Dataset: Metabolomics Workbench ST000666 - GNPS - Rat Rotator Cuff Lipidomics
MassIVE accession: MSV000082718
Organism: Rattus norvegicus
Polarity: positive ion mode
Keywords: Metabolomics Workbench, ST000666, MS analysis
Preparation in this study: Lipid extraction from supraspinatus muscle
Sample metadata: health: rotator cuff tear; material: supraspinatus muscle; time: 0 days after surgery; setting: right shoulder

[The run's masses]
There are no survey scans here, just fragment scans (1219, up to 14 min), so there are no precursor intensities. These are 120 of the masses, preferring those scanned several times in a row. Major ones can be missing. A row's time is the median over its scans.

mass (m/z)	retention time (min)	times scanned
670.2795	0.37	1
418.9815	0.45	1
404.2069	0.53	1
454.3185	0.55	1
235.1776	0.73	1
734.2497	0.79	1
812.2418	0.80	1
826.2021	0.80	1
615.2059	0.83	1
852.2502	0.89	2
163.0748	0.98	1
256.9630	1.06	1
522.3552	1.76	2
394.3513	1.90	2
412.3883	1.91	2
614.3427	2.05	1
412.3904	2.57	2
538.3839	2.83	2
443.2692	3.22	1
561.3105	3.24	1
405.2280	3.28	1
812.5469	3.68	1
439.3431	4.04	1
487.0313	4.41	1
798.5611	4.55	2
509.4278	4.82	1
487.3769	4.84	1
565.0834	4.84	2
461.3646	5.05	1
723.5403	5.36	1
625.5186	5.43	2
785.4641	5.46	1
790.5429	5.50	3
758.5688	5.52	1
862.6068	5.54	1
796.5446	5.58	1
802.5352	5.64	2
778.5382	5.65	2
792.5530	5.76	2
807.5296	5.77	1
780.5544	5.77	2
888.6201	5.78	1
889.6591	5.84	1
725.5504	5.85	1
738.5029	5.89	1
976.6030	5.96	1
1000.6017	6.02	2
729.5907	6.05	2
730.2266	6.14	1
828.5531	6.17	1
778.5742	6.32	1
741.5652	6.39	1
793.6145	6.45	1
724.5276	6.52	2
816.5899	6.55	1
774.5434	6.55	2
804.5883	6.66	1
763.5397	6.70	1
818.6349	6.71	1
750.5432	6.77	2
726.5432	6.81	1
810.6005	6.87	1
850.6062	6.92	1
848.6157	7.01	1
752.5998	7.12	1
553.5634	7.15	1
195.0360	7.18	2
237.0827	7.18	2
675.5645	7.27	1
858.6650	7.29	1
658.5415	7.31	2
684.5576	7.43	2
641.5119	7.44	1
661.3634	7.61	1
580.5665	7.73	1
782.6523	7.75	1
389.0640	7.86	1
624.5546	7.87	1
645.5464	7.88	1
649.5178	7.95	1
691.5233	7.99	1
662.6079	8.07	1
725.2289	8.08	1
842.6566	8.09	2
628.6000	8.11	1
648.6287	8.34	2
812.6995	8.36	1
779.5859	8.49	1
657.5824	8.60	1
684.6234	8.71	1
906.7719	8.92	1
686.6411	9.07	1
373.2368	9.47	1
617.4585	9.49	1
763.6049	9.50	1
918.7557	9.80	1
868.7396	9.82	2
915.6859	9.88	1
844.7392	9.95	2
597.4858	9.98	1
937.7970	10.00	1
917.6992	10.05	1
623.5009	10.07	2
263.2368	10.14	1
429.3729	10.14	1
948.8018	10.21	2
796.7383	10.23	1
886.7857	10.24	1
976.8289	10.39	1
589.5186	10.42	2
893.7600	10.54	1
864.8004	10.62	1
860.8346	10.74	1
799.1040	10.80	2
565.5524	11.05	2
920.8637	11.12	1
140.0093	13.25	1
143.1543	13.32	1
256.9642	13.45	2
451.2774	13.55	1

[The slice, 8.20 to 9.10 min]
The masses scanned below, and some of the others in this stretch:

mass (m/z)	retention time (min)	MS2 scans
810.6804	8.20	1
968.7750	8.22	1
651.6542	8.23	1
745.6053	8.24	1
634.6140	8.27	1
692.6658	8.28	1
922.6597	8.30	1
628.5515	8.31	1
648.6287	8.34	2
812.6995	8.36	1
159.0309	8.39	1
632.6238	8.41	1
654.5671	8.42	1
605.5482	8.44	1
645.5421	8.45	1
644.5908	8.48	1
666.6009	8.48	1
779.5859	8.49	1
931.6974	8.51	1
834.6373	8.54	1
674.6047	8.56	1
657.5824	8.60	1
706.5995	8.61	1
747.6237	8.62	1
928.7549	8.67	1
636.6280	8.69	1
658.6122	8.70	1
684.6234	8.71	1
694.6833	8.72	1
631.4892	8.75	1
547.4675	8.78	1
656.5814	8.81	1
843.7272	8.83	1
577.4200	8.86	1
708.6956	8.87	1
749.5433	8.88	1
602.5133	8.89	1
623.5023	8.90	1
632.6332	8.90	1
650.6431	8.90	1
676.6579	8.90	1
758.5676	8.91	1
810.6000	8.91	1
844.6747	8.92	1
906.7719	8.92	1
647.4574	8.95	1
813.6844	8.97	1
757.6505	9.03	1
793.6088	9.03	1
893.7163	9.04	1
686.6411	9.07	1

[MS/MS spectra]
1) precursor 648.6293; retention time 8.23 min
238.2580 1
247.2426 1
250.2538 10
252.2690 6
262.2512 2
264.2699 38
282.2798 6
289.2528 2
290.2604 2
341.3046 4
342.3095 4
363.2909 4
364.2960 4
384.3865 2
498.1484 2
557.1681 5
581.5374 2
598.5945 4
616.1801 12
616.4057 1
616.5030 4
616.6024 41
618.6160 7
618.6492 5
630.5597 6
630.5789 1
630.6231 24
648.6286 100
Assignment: Level 3: Cer 18:1;O2/24:1 | C42H81NO3 | [M+H]+. Double-bond positions are not determined.
Peaks: m/z 648.6286 C42H82NO3+ (precursor); m/z 618.6160 C41H80NO2+; m/z 616.6024 C41H78NO2+; m/z 598.5945 C41H76NO+; m/z 341.3046 C21H41O3+; m/z 289.2528 C20H33O+; m/z 282.2798 C18H36NO+; m/z 264.2699 C18H34N+; m/z 252.2690 C17H34N+; m/z 250.2538 C17H32N+

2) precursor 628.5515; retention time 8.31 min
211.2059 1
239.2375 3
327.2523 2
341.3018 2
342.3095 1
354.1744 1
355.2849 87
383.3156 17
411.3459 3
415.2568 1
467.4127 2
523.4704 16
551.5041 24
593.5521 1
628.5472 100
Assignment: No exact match. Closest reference: TG 40:0 ([M+NH4]+ 712.6450), shifted by -84.0939 (-C6H12). So [M+NH4]+ of C37H70O6. Probably C6H12 fewer (shorter chain); the site is not known. The link is tentative.
Peaks: m/z 628.5472 C37H74NO6+ (precursor); m/z 551.5041 C35H67O4+; m/z 523.4704 C33H63O4+; m/z 411.3459 C25H47O4+; m/z 383.3156 C23H43O4+; m/z 355.2849 C21H39O4+; m/z 327.2523 C19H35O4+; m/z 239.2375 C16H31O+; m/z 211.2059 C14H27O+

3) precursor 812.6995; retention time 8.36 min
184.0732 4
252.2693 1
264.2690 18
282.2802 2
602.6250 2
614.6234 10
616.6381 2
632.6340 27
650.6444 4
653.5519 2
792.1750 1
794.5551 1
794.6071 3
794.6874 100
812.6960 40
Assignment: Likely formula C48H93NO8 ([M+H]+, ion C48H94NO8+). (p = 1.00).
Peaks: m/z 812.6960 C48H94NO8+ (precursor); m/z 794.6874 C48H92NO7+; m/z 632.6340 C42H82NO2+; m/z 614.6234 C42H80NO+; m/z 264.2690 C18H34N+

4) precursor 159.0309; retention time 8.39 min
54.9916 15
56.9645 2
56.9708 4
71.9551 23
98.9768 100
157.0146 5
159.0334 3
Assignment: Reads as inorganic or metal-containing ion. (p = 0.80)

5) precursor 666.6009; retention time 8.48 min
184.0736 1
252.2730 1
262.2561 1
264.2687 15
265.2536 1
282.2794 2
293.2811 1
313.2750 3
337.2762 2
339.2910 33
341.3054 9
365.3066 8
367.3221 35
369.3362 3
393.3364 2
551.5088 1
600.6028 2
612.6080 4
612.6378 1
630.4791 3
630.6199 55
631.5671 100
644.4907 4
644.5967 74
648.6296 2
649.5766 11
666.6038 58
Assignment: Fragments are those of a diacylglycerol. Mass fits DG 18:1_20:1, C41H76O5, as [M+NH4]+. Double-bond positions are not determined.
Peaks: m/z 666.6038 C41H80NO5+ (precursor); m/z 649.5766 C41H77O5+; m/z 631.5671 C41H75O4+; m/z 367.3221 C23H43O3+; m/z 365.3066 C23H41O3+; m/z 341.3054 C21H41O3+; m/z 339.2910 C21H39O3+; m/z 264.2687 C18H34N+

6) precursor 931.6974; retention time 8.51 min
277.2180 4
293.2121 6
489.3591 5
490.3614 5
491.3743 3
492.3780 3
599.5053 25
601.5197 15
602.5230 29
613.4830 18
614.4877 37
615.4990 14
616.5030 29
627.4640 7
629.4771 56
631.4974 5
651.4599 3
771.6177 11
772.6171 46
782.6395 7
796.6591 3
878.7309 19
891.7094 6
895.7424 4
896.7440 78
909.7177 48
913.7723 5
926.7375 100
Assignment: Tentative composition C57H96NaO8+. Another ion of the same compound would help confirm this. (p = 0.85).
Peaks: m/z 772.6171 C46H85NaO7+•; m/z 627.4640 C39H63O6+; m/z 599.5053 C39H67O4+; m/z 489.3591 C30H49O5+; m/z 293.2121 C18H29O3+

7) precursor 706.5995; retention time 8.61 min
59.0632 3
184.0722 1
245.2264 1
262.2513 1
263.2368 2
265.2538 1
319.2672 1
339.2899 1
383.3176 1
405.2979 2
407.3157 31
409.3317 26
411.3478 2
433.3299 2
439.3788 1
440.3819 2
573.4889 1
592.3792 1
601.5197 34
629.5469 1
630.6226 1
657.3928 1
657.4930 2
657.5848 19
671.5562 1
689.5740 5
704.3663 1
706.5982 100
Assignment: Composition C43H80NO6+; not identified further. (p = 1.00). Likely class: Glycerolipids.
Peaks: m/z 706.5982 C43H80NO6+ (precursor); m/z 689.5740 C43H77O6+; m/z 601.5197 C39H69O4+; m/z 433.3299 C27H45O4+; m/z 411.3478 C25H47O4+; m/z 409.3317 C25H45O4+; m/z 407.3157 C25H43O4+; m/z 405.2979 C25H41O4+; m/z 263.2368 C18H31O+

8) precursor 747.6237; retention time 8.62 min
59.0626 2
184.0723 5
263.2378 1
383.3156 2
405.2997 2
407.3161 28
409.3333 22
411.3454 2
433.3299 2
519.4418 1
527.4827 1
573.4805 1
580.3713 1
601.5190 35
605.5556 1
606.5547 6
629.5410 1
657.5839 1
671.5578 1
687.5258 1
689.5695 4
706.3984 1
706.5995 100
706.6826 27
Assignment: Composition C45H83N2O6+; not identified further. Another ion of the same compound would help confirm this. (p = 0.91).
Peaks: m/z 706.5995 C43H80NO6+; m/z 689.5695 C43H77O6+; m/z 601.5190 C39H69O4+; m/z 407.3161 C25H43O4+

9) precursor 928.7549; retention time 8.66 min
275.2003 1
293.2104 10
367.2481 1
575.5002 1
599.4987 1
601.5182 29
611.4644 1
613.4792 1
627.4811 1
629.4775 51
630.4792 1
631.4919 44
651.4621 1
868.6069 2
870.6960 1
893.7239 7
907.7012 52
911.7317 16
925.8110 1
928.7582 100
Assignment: Composition C57H102NO8+; not identified further. (p = 0.98).
Peaks: m/z 928.7582 C57H102NO8+ (precursor); m/z 911.7317 C57H99O8+; m/z 893.7239 C57H97O7+; m/z 631.4919 C39H67O6+; m/z 629.4775 C39H65O6+; m/z 601.5182 C39H69O4+; m/z 293.2104 C18H29O3+

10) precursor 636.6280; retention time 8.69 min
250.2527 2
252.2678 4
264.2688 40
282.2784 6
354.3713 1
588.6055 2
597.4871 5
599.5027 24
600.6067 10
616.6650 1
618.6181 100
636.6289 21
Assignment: ceramide; Cer 18:1;O2/23:0; C41H81NO3; [M+H]+. Double-bond positions are not determined.
Peaks: m/z 636.6289 C41H82NO3+ (precursor); m/z 618.6181 C41H80NO2+; m/z 600.6067 C41H78NO+; m/z 282.2784 C18H36NO+; m/z 264.2688 C18H34N+

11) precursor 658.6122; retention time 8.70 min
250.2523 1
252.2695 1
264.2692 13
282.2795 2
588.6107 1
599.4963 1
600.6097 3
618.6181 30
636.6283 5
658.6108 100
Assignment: Elutes with scan 10, and together they fit one molecule, C41H81NO3, as [M+H]+ there and [M+Na]+ here. The ion is then C41H81NNaO3+.
Peaks: m/z 658.6108 C41H81NNaO3+ (precursor); m/z 600.6097 C41H78NO+; m/z 282.2795 C18H36NO+; m/z 264.2692 C18H34N+

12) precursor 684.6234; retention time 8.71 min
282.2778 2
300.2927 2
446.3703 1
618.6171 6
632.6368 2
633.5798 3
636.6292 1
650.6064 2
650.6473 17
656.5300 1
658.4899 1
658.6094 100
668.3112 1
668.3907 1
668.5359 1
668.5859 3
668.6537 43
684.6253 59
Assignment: Reads as inorganic or metal-containing ion. (p = 0.65)

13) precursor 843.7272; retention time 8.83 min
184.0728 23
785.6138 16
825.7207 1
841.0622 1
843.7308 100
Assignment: Likely the lipid SM 44:1;O2 (C49H99N2O6P, [M+H]+). This scan alone may not settle the call. (p = 0.77).
Peaks: m/z 843.7308 C49H100N2O6P+ (precursor); m/z 825.7207 C49H98N2O5P+; m/z 184.0728 C5H15NO4P+

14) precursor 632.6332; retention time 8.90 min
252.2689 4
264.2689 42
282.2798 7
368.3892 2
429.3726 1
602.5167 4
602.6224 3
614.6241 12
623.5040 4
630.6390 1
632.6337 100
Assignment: Composition C42H82NO2+; not identified further. (p = 1.00). Likely class: Sphingolipids.
Peaks: m/z 632.6337 C42H82NO2+ (precursor); m/z 614.6241 C42H80NO+; m/z 602.6224 C41H80NO+; m/z 282.2798 C18H36NO+; m/z 264.2689 C18H34N+; m/z 252.2689 C17H34N+

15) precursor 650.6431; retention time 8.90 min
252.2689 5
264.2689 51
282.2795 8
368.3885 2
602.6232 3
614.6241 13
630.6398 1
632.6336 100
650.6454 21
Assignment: [M+H]+ of Cer 18:1;O2/24:0, C42H83NO3 (rule-based lipid annotation).
Peaks: m/z 650.6454 C42H84NO3+ (precursor); m/z 632.6336 C42H82NO2+; m/z 614.6241 C42H80NO+; m/z 282.2795 C18H36NO+; m/z 264.2689 C18H34N+; m/z 252.2689 C17H34N+

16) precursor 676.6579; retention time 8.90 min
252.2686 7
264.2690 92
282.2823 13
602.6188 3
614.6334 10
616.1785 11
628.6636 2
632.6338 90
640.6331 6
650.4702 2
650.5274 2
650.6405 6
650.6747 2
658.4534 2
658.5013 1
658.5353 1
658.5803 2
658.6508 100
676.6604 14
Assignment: Tentative formulas, best first: C44H86NO3+ 0.91. The first would be C44H85NO3 as [M+H]+. Assuming C44H86NO3+: peaks explained: 658.6508 C44H84NO2+, 632.6338 C42H82NO2+, 264.2690 C18H34N+, 252.2686 C17H34N+. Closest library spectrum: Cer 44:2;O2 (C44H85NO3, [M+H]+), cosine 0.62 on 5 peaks; too weak to name it.

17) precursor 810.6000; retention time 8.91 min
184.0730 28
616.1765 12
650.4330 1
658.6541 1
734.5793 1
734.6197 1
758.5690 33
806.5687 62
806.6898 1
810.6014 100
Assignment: Tentative composition C46H85NO8P+.

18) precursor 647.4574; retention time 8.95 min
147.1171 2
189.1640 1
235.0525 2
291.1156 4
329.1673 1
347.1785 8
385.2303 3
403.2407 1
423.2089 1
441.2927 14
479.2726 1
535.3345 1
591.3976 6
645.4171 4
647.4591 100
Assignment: [M+H]+ of C42H63O3P; best candidate, uncertain: Irgafos 168, CC(C)(C)c1ccc(OP(Oc2ccc(C(C)(C)C)cc2C(C)(C)C)Oc2ccc(C(C)(C)C)cc2C(C)(C)C)c(C(C)(C)C)c1. (p = 0.60).
Peaks: m/z 647.4591 C42H64O3P+ (precursor); m/z 591.3976 C38H56O3P+; m/z 535.3345 C34H48O3P+; m/z 479.2726 C30H40O3P+; m/z 423.2089 C26H32O3P+; m/z 403.2407 C24H36O3P+; m/z 235.0525 C12H12O3P+; m/z 189.1640 C14H21+; m/z 147.1171 C11H15+
Candidates for C42H63O3P [M+H]+, with the chance of each: Irgafos 168, CC(C)(C)c1ccc(OP(Oc2ccc(C(C)(C)C)cc2C(C)(C)C)Oc2ccc(C(C)(C)C)cc2C(C)(C)C)c(C(C)(C)C)c1: 0.60; tris(3,5-ditert-butylphenyl) phosphite, CC(C)(C)c1cc(OP(Oc2cc(C(C)(C)C)cc(C(C)(C)C)c2)Oc2cc(C(C)(C)C)cc(C(C)(C)C)c2)cc(C(C)(C)C)c1: 0.07; something else: 0.33

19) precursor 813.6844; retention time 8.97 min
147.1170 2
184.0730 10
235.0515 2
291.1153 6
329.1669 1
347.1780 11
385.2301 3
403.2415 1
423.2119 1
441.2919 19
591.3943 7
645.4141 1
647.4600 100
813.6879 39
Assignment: Tentative composition C47H94N2O6P+. Some main peaks are unassigned, so the spectrum may be mixed.

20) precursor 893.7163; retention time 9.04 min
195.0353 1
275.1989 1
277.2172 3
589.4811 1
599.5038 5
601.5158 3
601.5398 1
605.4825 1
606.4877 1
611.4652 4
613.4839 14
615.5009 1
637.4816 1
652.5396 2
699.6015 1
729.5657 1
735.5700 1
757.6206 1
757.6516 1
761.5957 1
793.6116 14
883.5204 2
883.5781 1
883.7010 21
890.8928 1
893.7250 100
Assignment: Tentative composition C55H98NaO7+. Another ion of the same compound would help confirm this.

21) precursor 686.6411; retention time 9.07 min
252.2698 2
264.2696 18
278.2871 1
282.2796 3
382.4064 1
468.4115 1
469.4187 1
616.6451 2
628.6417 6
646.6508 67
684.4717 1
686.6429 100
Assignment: Likely the lipid Cer 43:1;O2 (C43H85NO3, [M+Na]+). Another ion of the same compound would help confirm this. (p = 0.84).
Peaks: m/z 686.6429 C43H85NNaO3+ (precursor); m/z 628.6417 C43H82NO+; m/z 282.2796 C18H36NO+; m/z 264.2696 C18H34N+

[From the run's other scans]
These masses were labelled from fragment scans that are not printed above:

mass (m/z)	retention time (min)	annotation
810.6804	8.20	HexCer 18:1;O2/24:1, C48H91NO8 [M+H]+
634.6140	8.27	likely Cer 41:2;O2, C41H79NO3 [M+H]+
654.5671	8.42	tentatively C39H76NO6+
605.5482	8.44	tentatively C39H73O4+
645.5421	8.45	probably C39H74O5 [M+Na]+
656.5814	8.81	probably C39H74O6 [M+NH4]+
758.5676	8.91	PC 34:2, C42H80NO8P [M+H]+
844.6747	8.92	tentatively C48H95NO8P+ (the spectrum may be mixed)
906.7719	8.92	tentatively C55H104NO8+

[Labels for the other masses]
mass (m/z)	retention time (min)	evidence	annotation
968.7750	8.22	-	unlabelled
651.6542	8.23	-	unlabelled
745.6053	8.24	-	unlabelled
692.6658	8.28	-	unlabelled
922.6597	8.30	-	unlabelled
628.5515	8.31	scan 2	probably C37H70O6 [M+NH4]+
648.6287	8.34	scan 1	Cer 18:1;O2/24:1, C42H81NO3 [M+H]+
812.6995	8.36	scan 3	probably C48H93NO8 [M+H]+
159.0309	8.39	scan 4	probably an inorganic or metal-containing ion
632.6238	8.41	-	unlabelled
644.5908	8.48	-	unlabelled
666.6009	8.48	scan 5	DG 18:1_20:1, C41H76O5 [M+NH4]+
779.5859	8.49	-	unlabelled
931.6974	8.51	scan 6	tentatively C57H96NaO8+
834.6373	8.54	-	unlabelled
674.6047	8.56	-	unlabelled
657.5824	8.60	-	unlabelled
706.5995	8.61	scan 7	C43H80NO6+
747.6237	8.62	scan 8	probably C45H83N2O6+
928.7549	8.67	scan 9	C57H102NO8+
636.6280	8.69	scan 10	Cer 18:1;O2/23:0, C41H81NO3 [M+H]+
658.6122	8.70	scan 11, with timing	probably [M+Na]+ of the molecule that gives 636.6280 (Cer 18:1;O2/23:0)
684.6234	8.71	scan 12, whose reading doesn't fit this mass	unlabelled
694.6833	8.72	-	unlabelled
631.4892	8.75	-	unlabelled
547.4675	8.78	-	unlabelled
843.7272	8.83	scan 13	likely SM 44:1;O2, C49H99N2O6P [M+H]+
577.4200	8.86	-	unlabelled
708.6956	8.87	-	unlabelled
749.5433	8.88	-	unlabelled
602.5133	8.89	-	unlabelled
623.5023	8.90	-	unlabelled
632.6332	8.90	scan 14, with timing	probably [M+H-H2O]+ of the molecule that gives 650.6431 (Cer 18:1;O2/24:0)
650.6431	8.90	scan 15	Cer 18:1;O2/24:0, C42H83NO3 [M+H]+
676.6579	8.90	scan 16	unlabelled
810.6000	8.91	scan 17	tentatively C46H85NO8P+
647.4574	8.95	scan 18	tentatively Irgafos 168, C42H63O3P [M+H]+, usually a lab contaminant
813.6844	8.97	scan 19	tentatively C47H94N2O6P+ (the spectrum may be mixed)
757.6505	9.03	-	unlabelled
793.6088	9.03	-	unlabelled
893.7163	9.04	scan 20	tentatively C55H98NaO7+
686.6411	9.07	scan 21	likely Cer 43:1;O2, C43H85NO3 [M+Na]+

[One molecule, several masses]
- At 8.69 min, 2 masses probably come from one molecule, Cer 18:1;O2/23:0 (C41H81NO3): 636.6280 [M+H]+ and 658.6122 [M+Na]+.
- At 8.90 min, 2 masses probably come from one molecule, Cer 18:1;O2/24:0 (C42H83NO3): 650.6431 [M+H]+ and 632.6332 [M+H-H2O]+.